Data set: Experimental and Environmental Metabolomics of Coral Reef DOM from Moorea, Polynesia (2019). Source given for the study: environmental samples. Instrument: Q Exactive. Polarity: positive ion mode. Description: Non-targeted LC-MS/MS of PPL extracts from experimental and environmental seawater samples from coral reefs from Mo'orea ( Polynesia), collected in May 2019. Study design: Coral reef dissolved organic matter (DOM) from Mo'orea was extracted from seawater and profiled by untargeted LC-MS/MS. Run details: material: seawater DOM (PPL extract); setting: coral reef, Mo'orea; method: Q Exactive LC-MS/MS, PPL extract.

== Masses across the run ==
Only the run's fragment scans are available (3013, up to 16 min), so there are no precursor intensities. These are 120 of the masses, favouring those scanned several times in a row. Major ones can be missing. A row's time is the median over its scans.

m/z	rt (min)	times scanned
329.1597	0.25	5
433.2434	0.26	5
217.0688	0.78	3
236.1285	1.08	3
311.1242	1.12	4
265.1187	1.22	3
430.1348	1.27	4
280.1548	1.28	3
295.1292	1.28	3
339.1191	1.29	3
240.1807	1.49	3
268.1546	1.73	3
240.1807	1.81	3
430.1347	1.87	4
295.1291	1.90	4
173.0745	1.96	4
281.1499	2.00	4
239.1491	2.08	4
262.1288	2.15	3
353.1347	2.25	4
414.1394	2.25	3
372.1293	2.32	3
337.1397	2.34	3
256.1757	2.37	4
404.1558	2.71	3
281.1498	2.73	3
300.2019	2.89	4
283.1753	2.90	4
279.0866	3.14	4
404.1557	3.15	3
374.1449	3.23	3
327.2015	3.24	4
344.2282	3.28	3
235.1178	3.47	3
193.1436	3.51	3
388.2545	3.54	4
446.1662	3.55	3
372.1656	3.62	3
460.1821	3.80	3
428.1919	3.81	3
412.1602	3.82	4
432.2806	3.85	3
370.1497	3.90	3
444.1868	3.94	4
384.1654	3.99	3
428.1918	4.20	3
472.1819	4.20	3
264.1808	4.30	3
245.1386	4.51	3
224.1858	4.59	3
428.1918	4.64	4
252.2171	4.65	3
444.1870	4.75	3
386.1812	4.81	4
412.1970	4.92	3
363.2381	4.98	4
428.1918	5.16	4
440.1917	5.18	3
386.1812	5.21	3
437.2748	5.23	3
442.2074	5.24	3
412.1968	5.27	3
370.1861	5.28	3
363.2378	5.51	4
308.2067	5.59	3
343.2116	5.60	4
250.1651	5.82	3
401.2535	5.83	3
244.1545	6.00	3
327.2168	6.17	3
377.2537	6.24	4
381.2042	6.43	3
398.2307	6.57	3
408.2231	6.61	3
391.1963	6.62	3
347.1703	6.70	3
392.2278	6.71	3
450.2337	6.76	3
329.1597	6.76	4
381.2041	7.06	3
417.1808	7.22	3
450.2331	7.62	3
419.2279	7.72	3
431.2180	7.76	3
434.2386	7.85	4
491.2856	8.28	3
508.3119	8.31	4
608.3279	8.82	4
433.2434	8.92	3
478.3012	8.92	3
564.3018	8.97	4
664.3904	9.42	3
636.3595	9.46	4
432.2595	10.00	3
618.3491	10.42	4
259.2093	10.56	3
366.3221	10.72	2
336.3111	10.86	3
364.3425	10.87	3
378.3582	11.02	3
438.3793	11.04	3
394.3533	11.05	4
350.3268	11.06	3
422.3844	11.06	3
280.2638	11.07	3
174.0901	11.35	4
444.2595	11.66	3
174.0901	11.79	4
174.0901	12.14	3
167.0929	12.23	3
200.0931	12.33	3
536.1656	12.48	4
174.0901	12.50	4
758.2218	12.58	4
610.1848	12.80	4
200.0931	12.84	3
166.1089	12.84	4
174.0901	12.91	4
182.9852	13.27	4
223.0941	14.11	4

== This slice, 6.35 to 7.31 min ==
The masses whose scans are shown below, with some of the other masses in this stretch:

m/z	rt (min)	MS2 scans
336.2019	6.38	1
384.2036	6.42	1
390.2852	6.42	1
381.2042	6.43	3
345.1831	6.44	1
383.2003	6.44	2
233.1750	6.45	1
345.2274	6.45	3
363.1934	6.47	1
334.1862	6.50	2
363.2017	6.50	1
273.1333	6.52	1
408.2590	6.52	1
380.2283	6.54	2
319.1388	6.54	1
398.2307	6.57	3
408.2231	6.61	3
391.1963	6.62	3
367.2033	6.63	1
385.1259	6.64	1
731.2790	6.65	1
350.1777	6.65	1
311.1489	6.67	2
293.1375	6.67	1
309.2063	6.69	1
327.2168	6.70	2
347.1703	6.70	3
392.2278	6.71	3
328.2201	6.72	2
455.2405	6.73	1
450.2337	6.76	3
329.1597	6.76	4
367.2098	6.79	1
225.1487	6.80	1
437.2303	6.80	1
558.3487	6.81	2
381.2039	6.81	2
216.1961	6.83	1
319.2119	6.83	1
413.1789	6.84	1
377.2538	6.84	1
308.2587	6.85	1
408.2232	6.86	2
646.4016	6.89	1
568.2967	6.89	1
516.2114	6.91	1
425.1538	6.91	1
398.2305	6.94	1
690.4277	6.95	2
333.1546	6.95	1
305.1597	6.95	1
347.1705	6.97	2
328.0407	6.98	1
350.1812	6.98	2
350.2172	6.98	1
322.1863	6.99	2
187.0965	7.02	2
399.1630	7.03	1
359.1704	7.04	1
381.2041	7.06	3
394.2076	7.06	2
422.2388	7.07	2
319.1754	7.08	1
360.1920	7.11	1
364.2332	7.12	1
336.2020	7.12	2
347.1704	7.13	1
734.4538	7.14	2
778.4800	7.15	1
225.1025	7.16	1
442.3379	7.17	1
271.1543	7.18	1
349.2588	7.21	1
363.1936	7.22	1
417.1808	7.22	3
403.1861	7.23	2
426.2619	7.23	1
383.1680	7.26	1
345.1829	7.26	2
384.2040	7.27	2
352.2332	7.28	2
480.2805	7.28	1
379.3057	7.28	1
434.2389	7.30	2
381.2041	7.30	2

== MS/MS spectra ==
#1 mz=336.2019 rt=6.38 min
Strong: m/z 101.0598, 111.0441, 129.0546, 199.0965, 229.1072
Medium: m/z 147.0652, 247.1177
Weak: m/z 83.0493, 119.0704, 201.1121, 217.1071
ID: C15H30NO7+; most likely C15H26O7 as [M+NH4]+. No structure assigned. Some main peaks are unassigned, so the spectrum may be mixed.

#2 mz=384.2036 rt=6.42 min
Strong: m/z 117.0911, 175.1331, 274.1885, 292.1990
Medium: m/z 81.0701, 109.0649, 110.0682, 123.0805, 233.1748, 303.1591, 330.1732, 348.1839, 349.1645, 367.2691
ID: Tentative composition C19H30NO7+. A better scan would help confirm this.

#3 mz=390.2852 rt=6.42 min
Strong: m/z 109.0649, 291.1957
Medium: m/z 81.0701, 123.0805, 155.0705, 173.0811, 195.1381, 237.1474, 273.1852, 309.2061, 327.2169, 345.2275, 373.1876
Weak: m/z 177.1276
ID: Mass differences fit C2H7N to 345.2275. C20H40NO6+; most likely C20H36O6 as [M+NH4]+. No structure assigned.

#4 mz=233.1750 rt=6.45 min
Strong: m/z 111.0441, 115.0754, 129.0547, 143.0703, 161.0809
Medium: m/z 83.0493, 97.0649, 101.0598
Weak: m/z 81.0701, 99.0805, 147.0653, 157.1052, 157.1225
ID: C12H25O4+; most likely C12H24O4 as [M+H]+. No structure assigned.

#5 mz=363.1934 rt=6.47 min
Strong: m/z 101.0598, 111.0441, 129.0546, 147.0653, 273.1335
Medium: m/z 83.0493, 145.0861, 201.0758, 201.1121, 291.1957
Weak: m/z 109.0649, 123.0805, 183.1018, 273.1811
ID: Tentative composition C22H28NaO3+. Another ion of the same compound would help confirm this.

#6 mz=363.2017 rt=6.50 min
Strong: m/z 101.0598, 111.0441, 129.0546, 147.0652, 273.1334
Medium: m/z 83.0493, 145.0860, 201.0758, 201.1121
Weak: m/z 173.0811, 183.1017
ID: C17H31O8+; most likely C17H30O8 as [M+H]+. No structure assigned.

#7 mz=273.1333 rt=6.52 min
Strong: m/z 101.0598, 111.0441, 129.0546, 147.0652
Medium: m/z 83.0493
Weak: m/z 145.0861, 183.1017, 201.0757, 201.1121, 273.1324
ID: Composition C13H21O6+; not identified further.

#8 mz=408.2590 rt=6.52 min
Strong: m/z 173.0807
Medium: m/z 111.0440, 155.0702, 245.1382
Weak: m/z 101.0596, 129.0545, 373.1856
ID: Tentative composition C19H38NO8+.

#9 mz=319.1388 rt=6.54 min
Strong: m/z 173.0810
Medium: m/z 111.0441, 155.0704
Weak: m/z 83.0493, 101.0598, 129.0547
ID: Mass differences fit C6H10O4 to 173.0810. [M+H]+ of C14H22O8; a weak lead is 6-[2-(5-carboxypentanoyloxy)ethoxy]-6-oxohexanoic acid, O=C(O)CCCCC(=O)OCCOC(=O)CCCCC(=O)O or something close to it.
Chance of each structure for C14H22O8 [M+H]+: 25% 6-[2-(5-carboxypentanoyloxy)ethoxy]-6-oxohexanoic acid, O=C(O)CCCCC(=O)OCCOC(=O)CCCCC(=O)O; 75% not listed

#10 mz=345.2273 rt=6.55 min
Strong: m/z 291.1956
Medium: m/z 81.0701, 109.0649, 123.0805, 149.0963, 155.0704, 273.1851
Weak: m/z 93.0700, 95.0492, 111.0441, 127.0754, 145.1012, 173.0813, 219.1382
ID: Mass differences fit 3 H2O to 291.1956. [M+H]+ of C18H32O6; a weak lead is delta14-9-PhytoF, CCC(O)C=CC(O)C1CC(O)C(CCCCCCCC(=O)O)O1 or something close to it.
Chance of each structure for C18H32O6 [M+H]+: 8% delta14-9-PhytoF, CCC(O)C=CC(O)C1CC(O)C(CCCCCCCC(=O)O)O1; 5% FA 18:2+4O, CCC(O)C1CC(O)C(C=CC(O)CCCCCCCC(=O)O)O1; 4% delta14-10-PhytoF, CCC(O)C=CC1OC(C(O)CCCCCCCC(=O)O)CC1O; 83% not listed

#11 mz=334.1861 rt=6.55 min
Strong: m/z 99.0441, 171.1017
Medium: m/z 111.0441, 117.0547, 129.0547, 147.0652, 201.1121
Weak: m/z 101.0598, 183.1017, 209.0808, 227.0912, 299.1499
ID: C15H28NO7+; most likely C15H24O7 as [M+NH4]+. No structure assigned.

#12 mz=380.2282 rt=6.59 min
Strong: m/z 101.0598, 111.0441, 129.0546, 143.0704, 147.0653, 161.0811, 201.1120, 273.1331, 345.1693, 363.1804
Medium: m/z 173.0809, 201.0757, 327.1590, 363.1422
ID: Appears at about the same time as scan 6, and the two masses fit one molecule, C17H30O8, as [M+H]+ there and [M+NH4]+ here. So this ion is probably C17H34NO8+.

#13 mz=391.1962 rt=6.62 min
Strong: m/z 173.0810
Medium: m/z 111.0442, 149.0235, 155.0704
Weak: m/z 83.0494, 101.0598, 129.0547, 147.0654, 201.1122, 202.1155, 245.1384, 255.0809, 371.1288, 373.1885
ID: Composition C18H31O9+; not identified further.

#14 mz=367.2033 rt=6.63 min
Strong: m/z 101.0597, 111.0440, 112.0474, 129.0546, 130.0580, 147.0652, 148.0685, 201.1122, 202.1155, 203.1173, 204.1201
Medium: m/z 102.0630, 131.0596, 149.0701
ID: Low-mass fragments fit 111.0440 C6H7O2+, 101.0597 C5H9O2+. Formula: undetermined. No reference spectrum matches.

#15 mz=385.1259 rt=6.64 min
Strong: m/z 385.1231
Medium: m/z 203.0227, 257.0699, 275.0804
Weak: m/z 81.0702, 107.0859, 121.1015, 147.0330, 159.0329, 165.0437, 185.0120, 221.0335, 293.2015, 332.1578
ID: Low-mass fragments fit 121.1015 C9H13+, 107.0859 C8H11+. Formula: undetermined. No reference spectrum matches.

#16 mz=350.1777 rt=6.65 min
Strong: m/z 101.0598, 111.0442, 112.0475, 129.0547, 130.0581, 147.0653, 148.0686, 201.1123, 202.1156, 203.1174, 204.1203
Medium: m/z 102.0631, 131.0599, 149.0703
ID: Probably not a sample metabolite as such: magnesium adduct ion, MgC12H28N3O7+.

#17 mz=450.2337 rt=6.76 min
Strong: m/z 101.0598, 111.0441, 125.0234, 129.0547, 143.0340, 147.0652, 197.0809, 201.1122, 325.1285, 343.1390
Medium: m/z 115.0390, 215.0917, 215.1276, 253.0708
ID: C20H36NO10+; most likely C20H32O10 as [M+NH4]+. No structure assigned.

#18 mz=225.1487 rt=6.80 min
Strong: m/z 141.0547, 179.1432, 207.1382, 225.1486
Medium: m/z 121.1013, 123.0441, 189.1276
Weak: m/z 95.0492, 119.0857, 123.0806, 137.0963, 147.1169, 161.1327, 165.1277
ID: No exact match. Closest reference: 2-(6-hydroxy-6-methyloctyl)-2H-furan-5-one, CCC(C)(O)CCCCCC1C=CC(=O)O1 ([M+H-H2O]+ 209.1536), shifted by +15.9949 (+O). 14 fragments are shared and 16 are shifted. Ion formula C13H21O3+. The scaffold is a hypothesis.

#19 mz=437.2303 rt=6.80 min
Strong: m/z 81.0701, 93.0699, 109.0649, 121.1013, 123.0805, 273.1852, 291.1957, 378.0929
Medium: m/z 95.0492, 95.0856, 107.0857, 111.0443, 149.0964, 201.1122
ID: Low-mass fragments fit 123.0805 C8H11O+, 121.1013 C9H13+, 109.0649 C7H9O+, 93.0699 C7H9+, 81.0701 C6H9+. Tentative formulas, best first: C20H38O8P+, score 0.77; C25H34NaO5+, score 0.15. If right, neutral C20H37O8P, [M+H]+. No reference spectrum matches.

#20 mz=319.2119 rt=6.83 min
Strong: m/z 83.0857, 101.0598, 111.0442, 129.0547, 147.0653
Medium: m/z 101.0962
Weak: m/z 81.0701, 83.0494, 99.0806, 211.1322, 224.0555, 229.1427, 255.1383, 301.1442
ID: [M+H]+ of C16H30O6; a weak lead is 6-O-(4-hydroxybutyl) 1-O-(6-hydroxyhexyl) hexanedioate, O=C(CCCCC(=O)OCCCCCCO)OCCCCO or something close to it. Class: Fatty Acyls.
Chance of each structure for C16H30O6 [M+H]+: 11% 6-O-(4-hydroxybutyl) 1-O-(6-hydroxyhexyl) hexanedioate, O=C(CCCCC(=O)OCCCCCCO)OCCCCO; 89% not listed

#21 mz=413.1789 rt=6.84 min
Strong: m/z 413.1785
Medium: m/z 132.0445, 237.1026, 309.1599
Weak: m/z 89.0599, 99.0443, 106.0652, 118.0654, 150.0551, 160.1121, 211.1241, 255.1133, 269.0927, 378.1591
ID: Tentative composition C18H30NaO9+. Another ion of the same compound would help confirm this.

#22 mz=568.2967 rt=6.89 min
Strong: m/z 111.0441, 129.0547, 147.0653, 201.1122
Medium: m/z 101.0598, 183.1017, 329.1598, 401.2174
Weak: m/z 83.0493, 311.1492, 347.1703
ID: C25H46NO13+; most likely C25H42O13 as [M+NH4]+. No structure assigned.

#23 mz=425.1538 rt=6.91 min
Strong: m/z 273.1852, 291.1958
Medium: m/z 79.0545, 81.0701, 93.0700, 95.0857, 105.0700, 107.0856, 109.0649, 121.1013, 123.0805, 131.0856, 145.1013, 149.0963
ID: Low-mass fragments fit 149.0963 C10H13O+, 123.0805 C8H11O+, 121.1013 C9H13+, 109.0649 C7H9O+, 81.0701 C6H9+. Formula: undetermined. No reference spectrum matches.

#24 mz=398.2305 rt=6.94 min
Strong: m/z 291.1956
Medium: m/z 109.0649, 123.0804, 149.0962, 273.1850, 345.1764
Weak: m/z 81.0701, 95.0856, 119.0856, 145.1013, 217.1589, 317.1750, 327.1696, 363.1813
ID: Tentative composition C18H37ClNO6+.

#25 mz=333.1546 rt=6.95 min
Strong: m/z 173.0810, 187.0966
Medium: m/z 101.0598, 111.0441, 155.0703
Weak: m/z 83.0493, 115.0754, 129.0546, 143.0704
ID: Composition C15H25O8+; not identified further. Class: Carboxylic acids and derivatives.

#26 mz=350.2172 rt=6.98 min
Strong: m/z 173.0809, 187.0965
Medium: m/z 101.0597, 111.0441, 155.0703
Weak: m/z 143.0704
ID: C16H32NO7+; most likely C16H28O7 as [M+NH4]+. No structure assigned.

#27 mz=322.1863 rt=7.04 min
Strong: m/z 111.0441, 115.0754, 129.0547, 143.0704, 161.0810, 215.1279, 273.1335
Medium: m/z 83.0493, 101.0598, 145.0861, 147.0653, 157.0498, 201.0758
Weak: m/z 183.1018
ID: C14H28NO7+; most likely C14H24O7 as [M+NH4]+. No structure assigned.

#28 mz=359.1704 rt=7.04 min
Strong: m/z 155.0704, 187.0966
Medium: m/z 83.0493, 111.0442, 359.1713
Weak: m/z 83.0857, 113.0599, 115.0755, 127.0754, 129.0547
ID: Tentative composition C17H27O8+.

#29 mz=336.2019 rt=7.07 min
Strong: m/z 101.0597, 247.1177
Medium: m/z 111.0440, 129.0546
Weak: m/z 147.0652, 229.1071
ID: Composition C15H30NO7+; not identified further.

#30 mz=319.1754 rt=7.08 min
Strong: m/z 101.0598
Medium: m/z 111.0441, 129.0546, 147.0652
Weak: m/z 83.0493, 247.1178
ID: C15H27O7+; most likely C15H26O7 as [M+H]+. No structure assigned.
Chance of each structure for C15H26O7 [M+H]+: 14% 5-[6-(4-hydroxybutoxy)-6-oxohexanoyl]oxypentanoic acid, O=C(O)CCCCOC(=O)CCCCC(=O)OCCCCO; 86% not listed

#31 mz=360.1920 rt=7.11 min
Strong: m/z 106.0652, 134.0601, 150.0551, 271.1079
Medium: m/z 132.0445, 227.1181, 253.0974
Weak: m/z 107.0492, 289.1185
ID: Tentative composition C19H26N3O4+.
Chance of each structure for C19H22N2O4 [M+NH4]+: 12% CC(C)(CO)OC(=O)Nc1ccc(Cc2ccc(NC=O)cc2)cc1 (in silico); 88% not listed

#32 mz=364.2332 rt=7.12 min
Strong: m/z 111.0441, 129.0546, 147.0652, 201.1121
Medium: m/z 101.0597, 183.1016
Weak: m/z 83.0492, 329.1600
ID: C17H34NO7+; most likely C17H30O7 as [M+NH4]+. No structure assigned.

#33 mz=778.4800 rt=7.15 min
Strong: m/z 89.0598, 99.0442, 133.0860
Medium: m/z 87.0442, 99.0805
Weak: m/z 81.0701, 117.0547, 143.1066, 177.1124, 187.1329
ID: C35H72NO17+; most likely C35H68O17 as [M+NH4]+. No structure assigned.
Chance of each structure for C35H68O17 [M+NH4]+: 16% C#CCOCCOCCOCCOCCOCCOCCOCCOCCOCCOCCOCCOCCOCCOCCOCCOCCO; 84% not listed

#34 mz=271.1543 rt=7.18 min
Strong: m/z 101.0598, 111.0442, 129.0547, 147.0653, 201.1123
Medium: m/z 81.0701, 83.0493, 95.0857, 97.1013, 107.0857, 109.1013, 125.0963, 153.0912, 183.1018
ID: Composition C14H23O5+; not identified further.

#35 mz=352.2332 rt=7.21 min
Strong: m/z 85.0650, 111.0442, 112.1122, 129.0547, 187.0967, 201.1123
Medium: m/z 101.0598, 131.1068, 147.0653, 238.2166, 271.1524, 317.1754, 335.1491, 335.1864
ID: Composition C16H34NO7+; not identified further.

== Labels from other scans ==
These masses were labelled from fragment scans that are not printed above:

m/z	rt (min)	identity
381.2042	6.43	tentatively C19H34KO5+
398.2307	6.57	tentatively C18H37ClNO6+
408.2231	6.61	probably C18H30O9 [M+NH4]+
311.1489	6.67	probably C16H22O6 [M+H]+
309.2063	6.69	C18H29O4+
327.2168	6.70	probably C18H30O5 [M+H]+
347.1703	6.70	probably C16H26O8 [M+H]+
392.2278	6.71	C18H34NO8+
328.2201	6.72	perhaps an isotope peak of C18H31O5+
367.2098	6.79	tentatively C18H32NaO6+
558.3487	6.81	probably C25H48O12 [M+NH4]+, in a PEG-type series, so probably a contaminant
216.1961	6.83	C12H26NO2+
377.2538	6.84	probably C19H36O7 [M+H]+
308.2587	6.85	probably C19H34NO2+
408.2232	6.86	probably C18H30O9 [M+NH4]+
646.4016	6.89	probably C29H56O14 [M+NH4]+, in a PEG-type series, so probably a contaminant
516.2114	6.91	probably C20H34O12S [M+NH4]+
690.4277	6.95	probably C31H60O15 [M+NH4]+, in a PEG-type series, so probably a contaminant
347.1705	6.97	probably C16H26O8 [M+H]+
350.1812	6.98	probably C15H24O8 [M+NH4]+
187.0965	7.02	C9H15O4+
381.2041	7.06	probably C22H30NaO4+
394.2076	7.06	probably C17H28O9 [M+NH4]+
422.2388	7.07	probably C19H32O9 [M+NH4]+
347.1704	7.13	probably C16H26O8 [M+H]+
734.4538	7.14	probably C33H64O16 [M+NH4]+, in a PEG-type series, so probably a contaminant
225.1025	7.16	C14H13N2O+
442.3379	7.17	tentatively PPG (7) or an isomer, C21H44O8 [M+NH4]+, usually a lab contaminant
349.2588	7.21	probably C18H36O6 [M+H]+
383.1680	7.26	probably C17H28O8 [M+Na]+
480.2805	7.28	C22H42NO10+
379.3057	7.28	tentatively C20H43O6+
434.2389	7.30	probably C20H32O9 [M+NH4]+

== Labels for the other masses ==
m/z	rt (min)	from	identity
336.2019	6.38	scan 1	probably C15H26O7 [M+NH4]+ (the spectrum may be mixed)
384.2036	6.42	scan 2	tentatively C19H30NO7+
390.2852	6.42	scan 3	probably C20H36O6 [M+NH4]+
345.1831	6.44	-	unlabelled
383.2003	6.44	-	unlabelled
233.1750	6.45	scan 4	probably C12H24O4 [M+H]+
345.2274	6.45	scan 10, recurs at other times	tentatively delta14-9-PhytoF or an isomer, C18H32O6 [M+H]+ (perhaps background, or a peak's tail)
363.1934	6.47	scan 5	tentatively C22H28NaO3+
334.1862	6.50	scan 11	probably C15H24O7 [M+NH4]+
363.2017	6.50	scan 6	probably C17H30O8 [M+H]+
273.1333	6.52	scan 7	C13H21O6+
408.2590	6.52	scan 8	tentatively C19H38NO8+
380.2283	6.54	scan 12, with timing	probably [M+NH4]+ of the molecule that gives 363.2017 (C17H30O8)
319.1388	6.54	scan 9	tentatively 6-[2-(5-carboxypentanoyloxy)ethoxy]-6-oxohexanoic acid or an isomer, C14H22O8 [M+H]+, usually a lab contaminant
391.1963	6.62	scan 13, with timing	probably [M+H]+ of the molecule that gives 408.2231 (C18H30O9)
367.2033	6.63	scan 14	unlabelled
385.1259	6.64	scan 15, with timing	probably [M+K]+ of the molecule that gives 347.1703 (C16H26O8)
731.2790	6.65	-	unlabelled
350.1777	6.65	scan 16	probably a magnesium adduct ion
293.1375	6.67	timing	probably [M+H-H2O]+ of the molecule that gives 311.1489 (C16H22O6)
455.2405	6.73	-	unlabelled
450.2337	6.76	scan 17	probably C20H32O10 [M+NH4]+
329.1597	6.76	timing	probably [M+H-H2O]+ of the molecule that gives 347.1703 (C16H26O8)
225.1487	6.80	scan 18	C13H21O3+
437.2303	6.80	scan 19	unlabelled
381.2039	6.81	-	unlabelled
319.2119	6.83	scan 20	tentatively 6-O-(4-hydroxybutyl) 1-O-(6-hydroxyhexyl) hexanedioate or an isomer, C16H30O6 [M+H]+, usually a lab contaminant
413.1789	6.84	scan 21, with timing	probably [M+Na]+ of the molecule that gives 408.2232 (C18H30O9)
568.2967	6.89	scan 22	probably C25H42O13 [M+NH4]+
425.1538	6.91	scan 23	unlabelled
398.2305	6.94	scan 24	tentatively C18H37ClNO6+
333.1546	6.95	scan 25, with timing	probably [M+H]+ of the molecule that gives 350.1812 (C15H24O8)
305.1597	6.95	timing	probably [M+H]+ of the molecule that gives 322.1863 (C14H24O7)
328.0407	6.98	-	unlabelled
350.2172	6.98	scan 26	probably C16H28O7 [M+NH4]+
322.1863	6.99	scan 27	probably C14H24O7 [M+NH4]+
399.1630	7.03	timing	probably [M+Na]+ of the molecule that gives 394.2076 (C17H28O9)
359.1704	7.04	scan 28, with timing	probably [M+H-H2O]+ of the molecule that gives 394.2076 (C17H28O9)
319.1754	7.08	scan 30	probably C15H26O7 [M+H]+
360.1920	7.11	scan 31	tentatively C19H26N3O4+
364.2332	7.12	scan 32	probably C17H30O7 [M+NH4]+
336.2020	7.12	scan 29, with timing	probably [M+NH4]+ of the molecule that gives 319.1754 (C15H26O7)
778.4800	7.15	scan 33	probably C35H68O17 [M+NH4]+, in a PEG-type series, so probably a contaminant
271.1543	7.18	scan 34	C14H23O5+
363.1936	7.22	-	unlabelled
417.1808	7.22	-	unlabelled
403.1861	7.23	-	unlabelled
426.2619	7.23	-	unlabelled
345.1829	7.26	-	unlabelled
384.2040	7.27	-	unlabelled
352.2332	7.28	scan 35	C16H34NO7+
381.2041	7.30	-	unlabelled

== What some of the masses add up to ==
- At 6.50 min, 2 masses probably come from one molecule, C17H30O8: 363.2017 [M+H]+ and 380.2283 [M+NH4]+.
- At 6.61 min, 2 masses probably come from one molecule, C18H30O9: 408.2231 [M+NH4]+ and 391.1963 [M+H]+.
- At 6.67 min, 2 masses probably come from one molecule, C16H22O6: 311.1489 [M+H]+ and 293.1375 [M+H-H2O]+.
- At 6.70 min, 3 masses probably come from one molecule, C16H26O8: 347.1703 [M+H]+, 385.1259 [M+K]+ and 329.1597 [M+H-H2O]+.
- At 6.86 min, 2 masses probably come from one molecule, C18H30O9: 408.2232 [M+NH4]+ and 413.1789 [M+Na]+.
- At 6.98 min, 2 masses probably come from one molecule, C15H24O8: 350.1812 [M+NH4]+ and 333.1546 [M+H]+.
- At 6.99 min, 2 masses probably come from one molecule, C14H24O7: 322.1863 [M+NH4]+ and 305.1597 [M+H]+.
- At 7.06 min, 3 masses probably come from one molecule, C17H28O9: 394.2076 [M+NH4]+, 399.1630 [M+Na]+ and 359.1704 [M+H-H2O]+.
- At 7.08 min, 2 masses probably come from one molecule, C15H26O7: 319.1754 [M+H]+ and 336.2020 [M+NH4]+.